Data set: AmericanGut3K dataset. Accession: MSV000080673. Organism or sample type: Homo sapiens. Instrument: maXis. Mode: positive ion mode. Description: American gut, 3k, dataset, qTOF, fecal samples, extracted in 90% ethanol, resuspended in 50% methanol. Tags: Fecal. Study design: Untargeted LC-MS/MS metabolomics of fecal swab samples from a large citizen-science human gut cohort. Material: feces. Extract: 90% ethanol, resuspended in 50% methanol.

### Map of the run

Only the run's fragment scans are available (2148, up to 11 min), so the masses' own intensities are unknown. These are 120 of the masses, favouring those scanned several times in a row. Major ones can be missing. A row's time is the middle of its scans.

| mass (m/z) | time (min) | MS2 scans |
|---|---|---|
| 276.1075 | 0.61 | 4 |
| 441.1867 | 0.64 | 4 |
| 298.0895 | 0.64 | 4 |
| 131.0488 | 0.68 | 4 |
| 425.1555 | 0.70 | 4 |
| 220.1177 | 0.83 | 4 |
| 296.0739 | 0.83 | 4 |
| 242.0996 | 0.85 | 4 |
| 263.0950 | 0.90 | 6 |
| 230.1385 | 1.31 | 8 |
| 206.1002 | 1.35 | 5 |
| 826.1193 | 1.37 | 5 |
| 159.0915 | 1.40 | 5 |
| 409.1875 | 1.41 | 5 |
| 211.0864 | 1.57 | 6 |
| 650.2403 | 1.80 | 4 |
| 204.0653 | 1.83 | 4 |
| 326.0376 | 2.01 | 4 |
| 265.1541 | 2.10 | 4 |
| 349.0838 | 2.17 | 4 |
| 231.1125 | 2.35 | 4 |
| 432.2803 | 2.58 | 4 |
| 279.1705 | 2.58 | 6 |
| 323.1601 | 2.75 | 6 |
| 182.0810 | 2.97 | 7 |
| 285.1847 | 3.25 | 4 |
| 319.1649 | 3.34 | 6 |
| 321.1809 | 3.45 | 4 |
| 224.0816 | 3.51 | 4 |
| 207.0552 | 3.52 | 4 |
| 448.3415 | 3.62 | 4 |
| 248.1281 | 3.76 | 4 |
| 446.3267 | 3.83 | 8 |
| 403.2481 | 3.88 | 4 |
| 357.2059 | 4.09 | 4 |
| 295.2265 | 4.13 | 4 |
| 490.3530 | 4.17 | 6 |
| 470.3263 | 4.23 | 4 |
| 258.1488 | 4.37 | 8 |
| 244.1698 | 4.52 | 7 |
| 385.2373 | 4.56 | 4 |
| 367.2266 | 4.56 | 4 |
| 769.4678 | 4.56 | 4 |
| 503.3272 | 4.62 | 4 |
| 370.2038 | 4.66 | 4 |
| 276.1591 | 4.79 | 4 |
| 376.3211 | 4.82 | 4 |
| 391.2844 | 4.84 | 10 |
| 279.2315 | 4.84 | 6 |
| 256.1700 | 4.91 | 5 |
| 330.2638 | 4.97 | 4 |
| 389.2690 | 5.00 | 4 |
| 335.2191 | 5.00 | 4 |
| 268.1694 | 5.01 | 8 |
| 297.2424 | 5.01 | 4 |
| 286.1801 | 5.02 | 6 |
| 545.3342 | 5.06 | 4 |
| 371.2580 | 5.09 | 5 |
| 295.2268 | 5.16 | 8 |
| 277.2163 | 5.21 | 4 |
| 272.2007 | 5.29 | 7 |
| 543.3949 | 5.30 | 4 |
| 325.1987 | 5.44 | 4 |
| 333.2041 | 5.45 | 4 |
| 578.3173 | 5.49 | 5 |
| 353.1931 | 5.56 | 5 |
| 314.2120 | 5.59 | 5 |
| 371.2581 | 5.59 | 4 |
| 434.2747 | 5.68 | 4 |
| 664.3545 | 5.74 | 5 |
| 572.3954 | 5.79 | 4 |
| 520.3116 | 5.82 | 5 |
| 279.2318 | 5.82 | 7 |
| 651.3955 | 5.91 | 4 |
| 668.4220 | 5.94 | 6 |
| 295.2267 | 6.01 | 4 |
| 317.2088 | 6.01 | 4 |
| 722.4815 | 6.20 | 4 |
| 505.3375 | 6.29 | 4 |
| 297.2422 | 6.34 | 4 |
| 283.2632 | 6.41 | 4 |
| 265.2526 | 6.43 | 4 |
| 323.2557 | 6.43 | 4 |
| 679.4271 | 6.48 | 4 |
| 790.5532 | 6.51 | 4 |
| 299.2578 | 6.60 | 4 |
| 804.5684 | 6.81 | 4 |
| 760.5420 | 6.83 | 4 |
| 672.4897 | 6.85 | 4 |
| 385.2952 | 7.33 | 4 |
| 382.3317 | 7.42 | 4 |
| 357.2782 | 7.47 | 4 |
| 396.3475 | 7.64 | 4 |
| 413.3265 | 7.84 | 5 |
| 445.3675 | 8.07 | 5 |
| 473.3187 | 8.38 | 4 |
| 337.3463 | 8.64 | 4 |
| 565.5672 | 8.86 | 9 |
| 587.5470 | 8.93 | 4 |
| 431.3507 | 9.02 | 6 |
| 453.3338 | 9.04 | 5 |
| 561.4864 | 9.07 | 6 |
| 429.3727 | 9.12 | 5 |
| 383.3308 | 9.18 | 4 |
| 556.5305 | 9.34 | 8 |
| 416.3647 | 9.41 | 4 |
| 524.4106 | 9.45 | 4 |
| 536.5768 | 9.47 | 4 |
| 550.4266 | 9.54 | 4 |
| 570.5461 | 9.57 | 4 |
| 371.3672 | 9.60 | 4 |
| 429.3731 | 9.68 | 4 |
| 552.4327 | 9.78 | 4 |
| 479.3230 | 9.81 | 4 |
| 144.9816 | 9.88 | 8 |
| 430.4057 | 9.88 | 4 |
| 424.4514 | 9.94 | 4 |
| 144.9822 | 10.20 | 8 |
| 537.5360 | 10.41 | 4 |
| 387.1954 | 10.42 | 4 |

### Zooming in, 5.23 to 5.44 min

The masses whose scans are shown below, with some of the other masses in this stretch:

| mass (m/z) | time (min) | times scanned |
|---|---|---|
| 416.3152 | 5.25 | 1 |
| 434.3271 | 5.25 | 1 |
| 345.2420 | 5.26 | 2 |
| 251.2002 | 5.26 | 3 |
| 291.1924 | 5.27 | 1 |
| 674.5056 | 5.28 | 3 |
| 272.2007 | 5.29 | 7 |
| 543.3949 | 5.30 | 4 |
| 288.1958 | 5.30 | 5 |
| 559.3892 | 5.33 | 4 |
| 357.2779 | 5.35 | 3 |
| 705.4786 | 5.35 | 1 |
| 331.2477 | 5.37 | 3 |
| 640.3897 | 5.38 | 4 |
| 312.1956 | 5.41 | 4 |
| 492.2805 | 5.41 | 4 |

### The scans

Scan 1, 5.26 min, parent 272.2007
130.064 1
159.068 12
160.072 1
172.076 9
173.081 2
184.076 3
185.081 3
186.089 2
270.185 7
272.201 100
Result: Likely 2-Nonylquinolin-4(1h)-One, CCCCCCCCCc1cc(=O)c2ccccc2[nH]1 or a close isomer (C18H25NO, [M+H]+). Estimated probability 0.83. Likely class: Quinolines and derivatives.
Peak formulas, by exact mass:
  m/z 272.201 C18H26NO+ (precursor)
  m/z 172.076 C11H10NO+
  m/z 159.068 C10H9NO+•
  m/z 130.064 C9H8N+
Candidates for C18H25NO [M+H]+, with the chance of each:
  2-Nonylquinolin-4(1h)-One, CCCCCCCCCc1cc(=O)c2ccccc2[nH]1 0.33
  3-methyl-2-octyl-1H-quinolin-4-one, CCCCCCCCc1[nH]c2ccccc2c(=O)c1C 0.04
  other 0.63

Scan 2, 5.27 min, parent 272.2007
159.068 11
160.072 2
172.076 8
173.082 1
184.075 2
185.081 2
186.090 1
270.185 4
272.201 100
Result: Likely 2-Nonylquinolin-4(1h)-One, CCCCCCCCCc1cc(=O)c2ccccc2[nH]1 or a close isomer (C18H25NO, [M+H]+). Estimated probability 0.83. Likely class: Quinolines and derivatives.
Peak formulas, by exact mass:
  m/z 272.201 C18H26NO+ (precursor)
  m/z 186.090 C12H12NO+ loss of C6H14
  m/z 172.076 C11H10NO+
  m/z 159.068 C10H9NO+•
Candidates for C18H25NO [M+H]+, with the chance of each:
  2-Nonylquinolin-4(1h)-One, CCCCCCCCCc1cc(=O)c2ccccc2[nH]1 0.33
  3-methyl-2-octyl-1H-quinolin-4-one, CCCCCCCCc1[nH]c2ccccc2c(=O)c1C 0.04
  other 0.63

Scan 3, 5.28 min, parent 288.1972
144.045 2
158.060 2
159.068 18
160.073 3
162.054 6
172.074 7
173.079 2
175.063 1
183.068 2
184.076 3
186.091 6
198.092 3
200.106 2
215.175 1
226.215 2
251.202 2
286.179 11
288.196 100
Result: The ion is C18H26NO2+. Estimated probability 0.98. Likely class: Quinolines and derivatives.
Peak formulas, by exact mass:
  m/z 288.196 C18H26NO2+ (precursor)
  m/z 200.106 C13H14NO+ loss of C5H12O
  m/z 186.091 C12H12NO+
  m/z 162.054 C9H8NO2+
  m/z 159.068 C10H9NO+•
  m/z 158.060 C10H8NO+
  m/z 144.045 C9H6NO+

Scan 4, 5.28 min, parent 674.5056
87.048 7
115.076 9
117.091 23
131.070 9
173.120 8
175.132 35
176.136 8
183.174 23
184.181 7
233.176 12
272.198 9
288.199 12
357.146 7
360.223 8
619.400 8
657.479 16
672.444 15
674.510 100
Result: Neutral losses: NH3 to 657.479. Small ions: 131.070 C6H11O3+, 117.091 C6H13O2+. No formula scored well. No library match.

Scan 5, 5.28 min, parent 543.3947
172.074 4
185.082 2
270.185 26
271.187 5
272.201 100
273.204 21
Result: Comes out with scan 1, and together they fit one molecule, C18H25NO, as [M+H]+ there and [2M+H]+ here. The ion is then C36H51N2O2+.
Peak formulas, by exact mass:
  m/z 272.201 C18H26NO+
  m/z 270.185 C18H24NO+
  m/z 172.074 C11H10NO+

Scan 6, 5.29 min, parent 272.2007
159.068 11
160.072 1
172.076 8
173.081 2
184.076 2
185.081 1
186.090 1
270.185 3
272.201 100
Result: Likely 2-Nonylquinolin-4(1h)-One, CCCCCCCCCc1cc(=O)c2ccccc2[nH]1 or a close isomer (C18H25NO, [M+H]+). Estimated probability 0.83. Likely class: Quinolines and derivatives.
Peak formulas, by exact mass:
  m/z 272.201 C18H26NO+ (precursor)
  m/z 186.090 C12H12NO+ loss of C6H14
  m/z 172.076 C11H10NO+
  m/z 159.068 C10H9NO+•
Candidates for C18H25NO [M+H]+, with the chance of each:
  2-Nonylquinolin-4(1h)-One, CCCCCCCCCc1cc(=O)c2ccccc2[nH]1 0.33
  3-methyl-2-octyl-1H-quinolin-4-one, CCCCCCCCc1[nH]c2ccccc2c(=O)c1C 0.04
  other 0.63

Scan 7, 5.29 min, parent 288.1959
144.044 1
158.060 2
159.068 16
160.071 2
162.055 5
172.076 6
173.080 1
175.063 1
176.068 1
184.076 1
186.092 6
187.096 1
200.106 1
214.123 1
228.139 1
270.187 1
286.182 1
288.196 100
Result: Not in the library, but it fragments like a known compound (CCCCCCCCCc1c(C)c(O)c2ccccc2[n+]1[O-]) offset by -14.0157 = -CH2. (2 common, 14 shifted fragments) That gives C18H25NO2 ([M+H]+). Most simply one CH2 fewer (demethylated form or lower homolog), position undetermined. The link is tentative.
Peak formulas, by exact mass:
  m/z 288.196 C18H26NO2+ (precursor)
  m/z 214.123 C14H16NO+ loss of C4H10O
  m/z 200.106 C13H14NO+ loss of C5H12O
  m/z 186.092 C12H12NO+
  m/z 172.076 C11H10NO+
  m/z 162.055 C9H8NO2+
  m/z 159.068 C10H9NO+•
  m/z 158.060 C10H8NO+
  m/z 144.044 C9H6NO+

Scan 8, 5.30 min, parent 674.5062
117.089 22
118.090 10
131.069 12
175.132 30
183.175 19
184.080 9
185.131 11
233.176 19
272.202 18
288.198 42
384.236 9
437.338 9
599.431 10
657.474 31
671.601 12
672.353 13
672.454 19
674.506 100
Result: The ion is C33H72NO12+. This scan alone may not settle the call.

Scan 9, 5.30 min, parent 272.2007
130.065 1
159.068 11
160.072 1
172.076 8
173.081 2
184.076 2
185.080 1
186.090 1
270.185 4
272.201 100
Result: The ion is C18H26NO+. Estimated probability 1.00. Likely class: Quinolines and derivatives.
Peak formulas, by exact mass:
  m/z 272.201 C18H26NO+ (precursor)
  m/z 186.090 C12H12NO+ loss of C6H14
  m/z 172.076 C11H10NO+
  m/z 159.068 C10H9NO+•
  m/z 130.065 C9H8N+

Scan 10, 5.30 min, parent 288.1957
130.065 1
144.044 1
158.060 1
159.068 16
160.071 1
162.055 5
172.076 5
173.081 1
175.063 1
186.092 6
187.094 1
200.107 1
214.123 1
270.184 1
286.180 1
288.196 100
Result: The ion is C18H26NO2+. Estimated probability 1.00. Likely class: Quinolines and derivatives.
Peak formulas, by exact mass:
  m/z 288.196 C18H26NO2+ (precursor)
  m/z 270.184 C18H24NO+ loss of H2O
  m/z 214.123 C14H16NO+ loss of C4H10O
  m/z 200.107 C13H14NO+ loss of C5H12O
  m/z 186.092 C12H12NO+
  m/z 172.076 C11H10NO+
  m/z 162.055 C9H8NO2+
  m/z 159.068 C10H9NO+•
  m/z 158.060 C10H8NO+
  m/z 130.065 C9H8N+

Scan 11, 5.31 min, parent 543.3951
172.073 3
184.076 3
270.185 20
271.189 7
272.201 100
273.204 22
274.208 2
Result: Elutes with scan 1, and the two masses fit one molecule, C18H25NO, as [M+H]+ there and [2M+H]+ here. The ion is then C36H51N2O2+.
Peak formulas, by exact mass:
  m/z 272.201 C18H26NO+
  m/z 270.185 C18H24NO+

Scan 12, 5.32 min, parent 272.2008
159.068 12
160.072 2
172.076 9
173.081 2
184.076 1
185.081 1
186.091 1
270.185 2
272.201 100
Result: Likely 2-Nonylquinolin-4(1h)-One, CCCCCCCCCc1cc(=O)c2ccccc2[nH]1 or a close isomer (C18H25NO, [M+H]+). Estimated probability 0.83. Likely class: Quinolines and derivatives.
Peak formulas, by exact mass:
  m/z 272.201 C18H26NO+ (precursor)
  m/z 186.091 C12H12NO+ loss of C6H14
  m/z 172.076 C11H10NO+
  m/z 159.068 C10H9NO+•
Candidates for C18H25NO [M+H]+, with the chance of each:
  2-Nonylquinolin-4(1h)-One, CCCCCCCCCc1cc(=O)c2ccccc2[nH]1 0.33
  3-methyl-2-octyl-1H-quinolin-4-one, CCCCCCCCc1[nH]c2ccccc2c(=O)c1C 0.04
  other 0.63

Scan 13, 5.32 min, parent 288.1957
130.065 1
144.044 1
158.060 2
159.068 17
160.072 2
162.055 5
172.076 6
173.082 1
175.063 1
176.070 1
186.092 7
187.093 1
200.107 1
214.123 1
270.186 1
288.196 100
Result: The ion is C18H26NO2+. Estimated probability 1.00. Likely class: Quinolines and derivatives.
Peak formulas, by exact mass:
  m/z 288.196 C18H26NO2+ (precursor)
  m/z 270.186 C18H24NO+ loss of H2O
  m/z 214.123 C14H16NO+ loss of C4H10O
  m/z 200.107 C13H14NO+ loss of C5H12O
  m/z 186.092 C12H12NO+
  m/z 172.076 C11H10NO+
  m/z 162.055 C9H8NO2+
  m/z 159.068 C10H9NO+•
  m/z 158.060 C10H8NO+
  m/z 130.065 C9H8N+

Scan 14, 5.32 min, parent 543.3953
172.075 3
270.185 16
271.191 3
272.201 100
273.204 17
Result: Appears at about the same time as scan 1, and the two masses fit one molecule, C18H25NO, as [M+H]+ there and [2M+H]+ here. That would make the ion C36H51N2O2+.
Peak formulas, by exact mass:
  m/z 272.201 C18H26NO+
  m/z 270.185 C18H24NO+

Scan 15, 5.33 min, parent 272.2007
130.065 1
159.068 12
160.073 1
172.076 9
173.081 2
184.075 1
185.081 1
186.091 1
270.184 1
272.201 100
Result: Likely 2-Nonylquinolin-4(1h)-One, CCCCCCCCCc1cc(=O)c2ccccc2[nH]1 or a close isomer (C18H25NO, [M+H]+). Estimated probability 0.83. Likely class: Quinolines and derivatives.
Peak formulas, by exact mass:
  m/z 272.201 C18H26NO+ (precursor)
  m/z 186.091 C12H12NO+ loss of C6H14
  m/z 172.076 C11H10NO+
  m/z 159.068 C10H9NO+•
  m/z 130.065 C9H8N+
Candidates for C18H25NO [M+H]+, with the chance of each:
  2-Nonylquinolin-4(1h)-One, CCCCCCCCCc1cc(=O)c2ccccc2[nH]1 0.33
  3-methyl-2-octyl-1H-quinolin-4-one, CCCCCCCCc1[nH]c2ccccc2c(=O)c1C 0.04
  other 0.63

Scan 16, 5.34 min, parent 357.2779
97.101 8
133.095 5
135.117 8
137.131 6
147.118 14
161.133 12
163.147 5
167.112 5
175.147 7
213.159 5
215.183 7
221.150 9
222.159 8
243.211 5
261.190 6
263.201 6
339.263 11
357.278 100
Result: Ion formula probably C24H37O2+.

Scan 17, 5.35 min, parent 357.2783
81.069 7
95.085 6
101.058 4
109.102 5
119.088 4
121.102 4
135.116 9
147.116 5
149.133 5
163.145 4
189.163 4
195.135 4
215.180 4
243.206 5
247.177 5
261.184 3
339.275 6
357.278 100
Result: The ion is C24H37O2+.

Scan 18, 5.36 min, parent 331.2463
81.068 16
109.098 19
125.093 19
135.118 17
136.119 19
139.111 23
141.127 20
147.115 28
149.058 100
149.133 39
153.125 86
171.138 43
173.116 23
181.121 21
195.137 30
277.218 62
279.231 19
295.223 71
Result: Small ions: 171.138 C10H19O2+, 149.133 C11H17+. No formula scored well. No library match.

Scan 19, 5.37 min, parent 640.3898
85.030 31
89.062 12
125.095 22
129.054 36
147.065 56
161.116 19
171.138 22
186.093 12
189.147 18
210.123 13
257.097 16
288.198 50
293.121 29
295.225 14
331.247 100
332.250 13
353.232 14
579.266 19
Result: Ion formula probably C30H58NO13+. Estimated probability 0.89.
Peak formulas, by exact mass:
  m/z 331.247 C18H35O5+
  m/z 295.225 C18H31O3+
  m/z 293.121 C12H21O8+
  m/z 189.147 C10H21O3+
  m/z 171.138 C10H19O2+
  m/z 161.116 C8H17O3+
  m/z 147.065 C6H11O4+
  m/z 129.054 C6H9O3+
  m/z 125.095 C8H13O+
Candidates for C30H54O13 [M+NH4]+, with the chance of each:
  CC(CCCCCCC=CCCCCCCCC(=O)OC1OC(CO)C(O)C(O)C1O)OC1OC(CO)C(O)C(O)C1O 0.14
  O=COCCCCCCCC=CCCCCCCCCOC1OC(CO)C(O)C(O)C1OC1OC(CO)C(O)C(O)C1O 0.12
  17-hydroxyoctadec-9-enoic acid 17-O-sophoroside, CC(CCCCCCC=CCCCCCCCC(=O)O)OC1OC(CO)C(O)C(O)C1OC1OC(CO)C(O)C(O)C1O 0.08
  CCC(CCCCCC=CCCCCCCCC(=O)O)OC1OC(CO)C(O)C(O)C1OC1OC(CO)C(O)C(O)C1O 0.05
  other 0.61

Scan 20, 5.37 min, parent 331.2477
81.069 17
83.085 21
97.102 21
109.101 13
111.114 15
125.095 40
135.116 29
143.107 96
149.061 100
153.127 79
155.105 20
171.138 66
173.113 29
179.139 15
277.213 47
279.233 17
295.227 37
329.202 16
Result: Ion formula probably C18H35O5+.

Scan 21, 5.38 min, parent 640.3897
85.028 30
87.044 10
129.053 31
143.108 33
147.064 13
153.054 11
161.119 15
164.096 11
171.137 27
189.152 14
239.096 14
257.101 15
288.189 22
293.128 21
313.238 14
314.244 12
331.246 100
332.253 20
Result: The ion is C30H58NO13+. Estimated probability 0.90.
Peak formulas, by exact mass:
  m/z 331.246 C18H35O5+
  m/z 313.238 C21H31NO+•
  m/z 257.101 C12H17O6+
  m/z 189.152 C13H19N+•
  m/z 171.137 C10H19O2+
  m/z 161.119 C11H15N+•
  m/z 153.054 C8H9O3+
  m/z 147.064 C6H11O4+
  m/z 87.044 C4H7O2+
  m/z 85.028 C4H5O2+

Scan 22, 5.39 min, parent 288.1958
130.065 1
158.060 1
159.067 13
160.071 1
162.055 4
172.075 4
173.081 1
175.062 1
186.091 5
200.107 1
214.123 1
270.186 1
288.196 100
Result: The ion is C18H26NO2+. Estimated probability 1.00. Likely class: Quinolines and derivatives.
Peak formulas, by exact mass:
  m/z 288.196 C18H26NO2+ (precursor)
  m/z 270.186 C18H24NO+ loss of H2O
  m/z 214.123 C14H16NO+ loss of C4H10O
  m/z 200.107 C13H14NO+ loss of C5H12O
  m/z 186.091 C12H12NO+
  m/z 172.075 C11H10NO+
  m/z 162.055 C9H8NO2+
  m/z 159.067 C10H9NO+•
  m/z 158.060 C10H8NO+
  m/z 130.065 C9H8N+

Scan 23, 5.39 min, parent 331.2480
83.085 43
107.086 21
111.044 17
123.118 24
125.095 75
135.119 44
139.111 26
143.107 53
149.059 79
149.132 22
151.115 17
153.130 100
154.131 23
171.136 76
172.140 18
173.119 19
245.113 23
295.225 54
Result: Ion formula probably C18H35O5+. Another ion of the same compound would help confirm this.

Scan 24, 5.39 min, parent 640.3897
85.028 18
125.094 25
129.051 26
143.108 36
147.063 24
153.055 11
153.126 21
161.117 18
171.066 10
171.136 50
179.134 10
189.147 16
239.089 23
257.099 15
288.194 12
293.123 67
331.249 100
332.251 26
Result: Ion formula probably C30H58NO13+. This scan alone may not settle the call. Estimated probability 0.88.
Peak formulas, by exact mass:
  m/z 331.249 C21H33NO2+•
  m/z 293.123 C12H21O8+
  m/z 288.194 C18H26NO2+
  m/z 189.147 C10H21O3+
  m/z 161.117 C8H17O3+
  m/z 153.126 C10H17O+
  m/z 85.028 C4H5O2+

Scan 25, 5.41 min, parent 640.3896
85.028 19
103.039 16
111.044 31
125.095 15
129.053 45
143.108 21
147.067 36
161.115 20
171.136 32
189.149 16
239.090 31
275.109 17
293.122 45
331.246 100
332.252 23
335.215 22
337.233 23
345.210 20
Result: Ion formula probably C30H58NO13+. This scan alone may not settle the call. Estimated probability 0.88.
Peak formulas, by exact mass:
  m/z 331.246 C18H35O5+
  m/z 293.122 C12H21O8+
  m/z 239.090 C12H15O5+
  m/z 111.044 C6H7O2+
  m/z 103.039 C4H7O3+
  m/z 85.028 C4H5O2+

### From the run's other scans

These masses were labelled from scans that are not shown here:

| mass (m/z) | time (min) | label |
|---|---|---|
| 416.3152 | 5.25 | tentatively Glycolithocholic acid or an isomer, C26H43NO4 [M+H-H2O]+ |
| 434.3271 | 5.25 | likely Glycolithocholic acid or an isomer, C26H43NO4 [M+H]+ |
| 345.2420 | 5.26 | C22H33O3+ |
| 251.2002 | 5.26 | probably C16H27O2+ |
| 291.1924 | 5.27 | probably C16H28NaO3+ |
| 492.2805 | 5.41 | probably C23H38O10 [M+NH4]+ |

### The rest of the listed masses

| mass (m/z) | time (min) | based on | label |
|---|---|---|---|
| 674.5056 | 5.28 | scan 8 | probably C33H72NO12+ |
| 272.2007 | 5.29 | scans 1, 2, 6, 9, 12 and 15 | likely 2-Nonylquinolin-4(1h)-One or an isomer, C18H25NO [M+H]+ |
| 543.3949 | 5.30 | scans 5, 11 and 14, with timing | probably [2M+H]+ of the molecule that gives 272.2007 (likely 2-Nonylquinolin-4(1h)-One or an isomer) |
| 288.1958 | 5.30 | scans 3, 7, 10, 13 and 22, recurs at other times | probably C18H25NO2 [M+H]+ (perhaps background, or a peak's tail) |
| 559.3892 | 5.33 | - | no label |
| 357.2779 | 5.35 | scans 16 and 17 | tentatively C24H37O2+ |
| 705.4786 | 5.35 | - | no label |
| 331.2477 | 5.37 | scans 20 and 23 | tentatively C18H35O5+ |
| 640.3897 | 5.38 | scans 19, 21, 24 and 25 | tentatively C30H58NO13+ |
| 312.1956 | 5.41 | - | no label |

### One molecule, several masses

- At 5.29 min, 2 masses probably come from one molecule, likely 2-Nonylquinolin-4(1h)-One or an isomer (C18H25NO): 272.2007 [M+H]+ and 543.3949 [2M+H]+.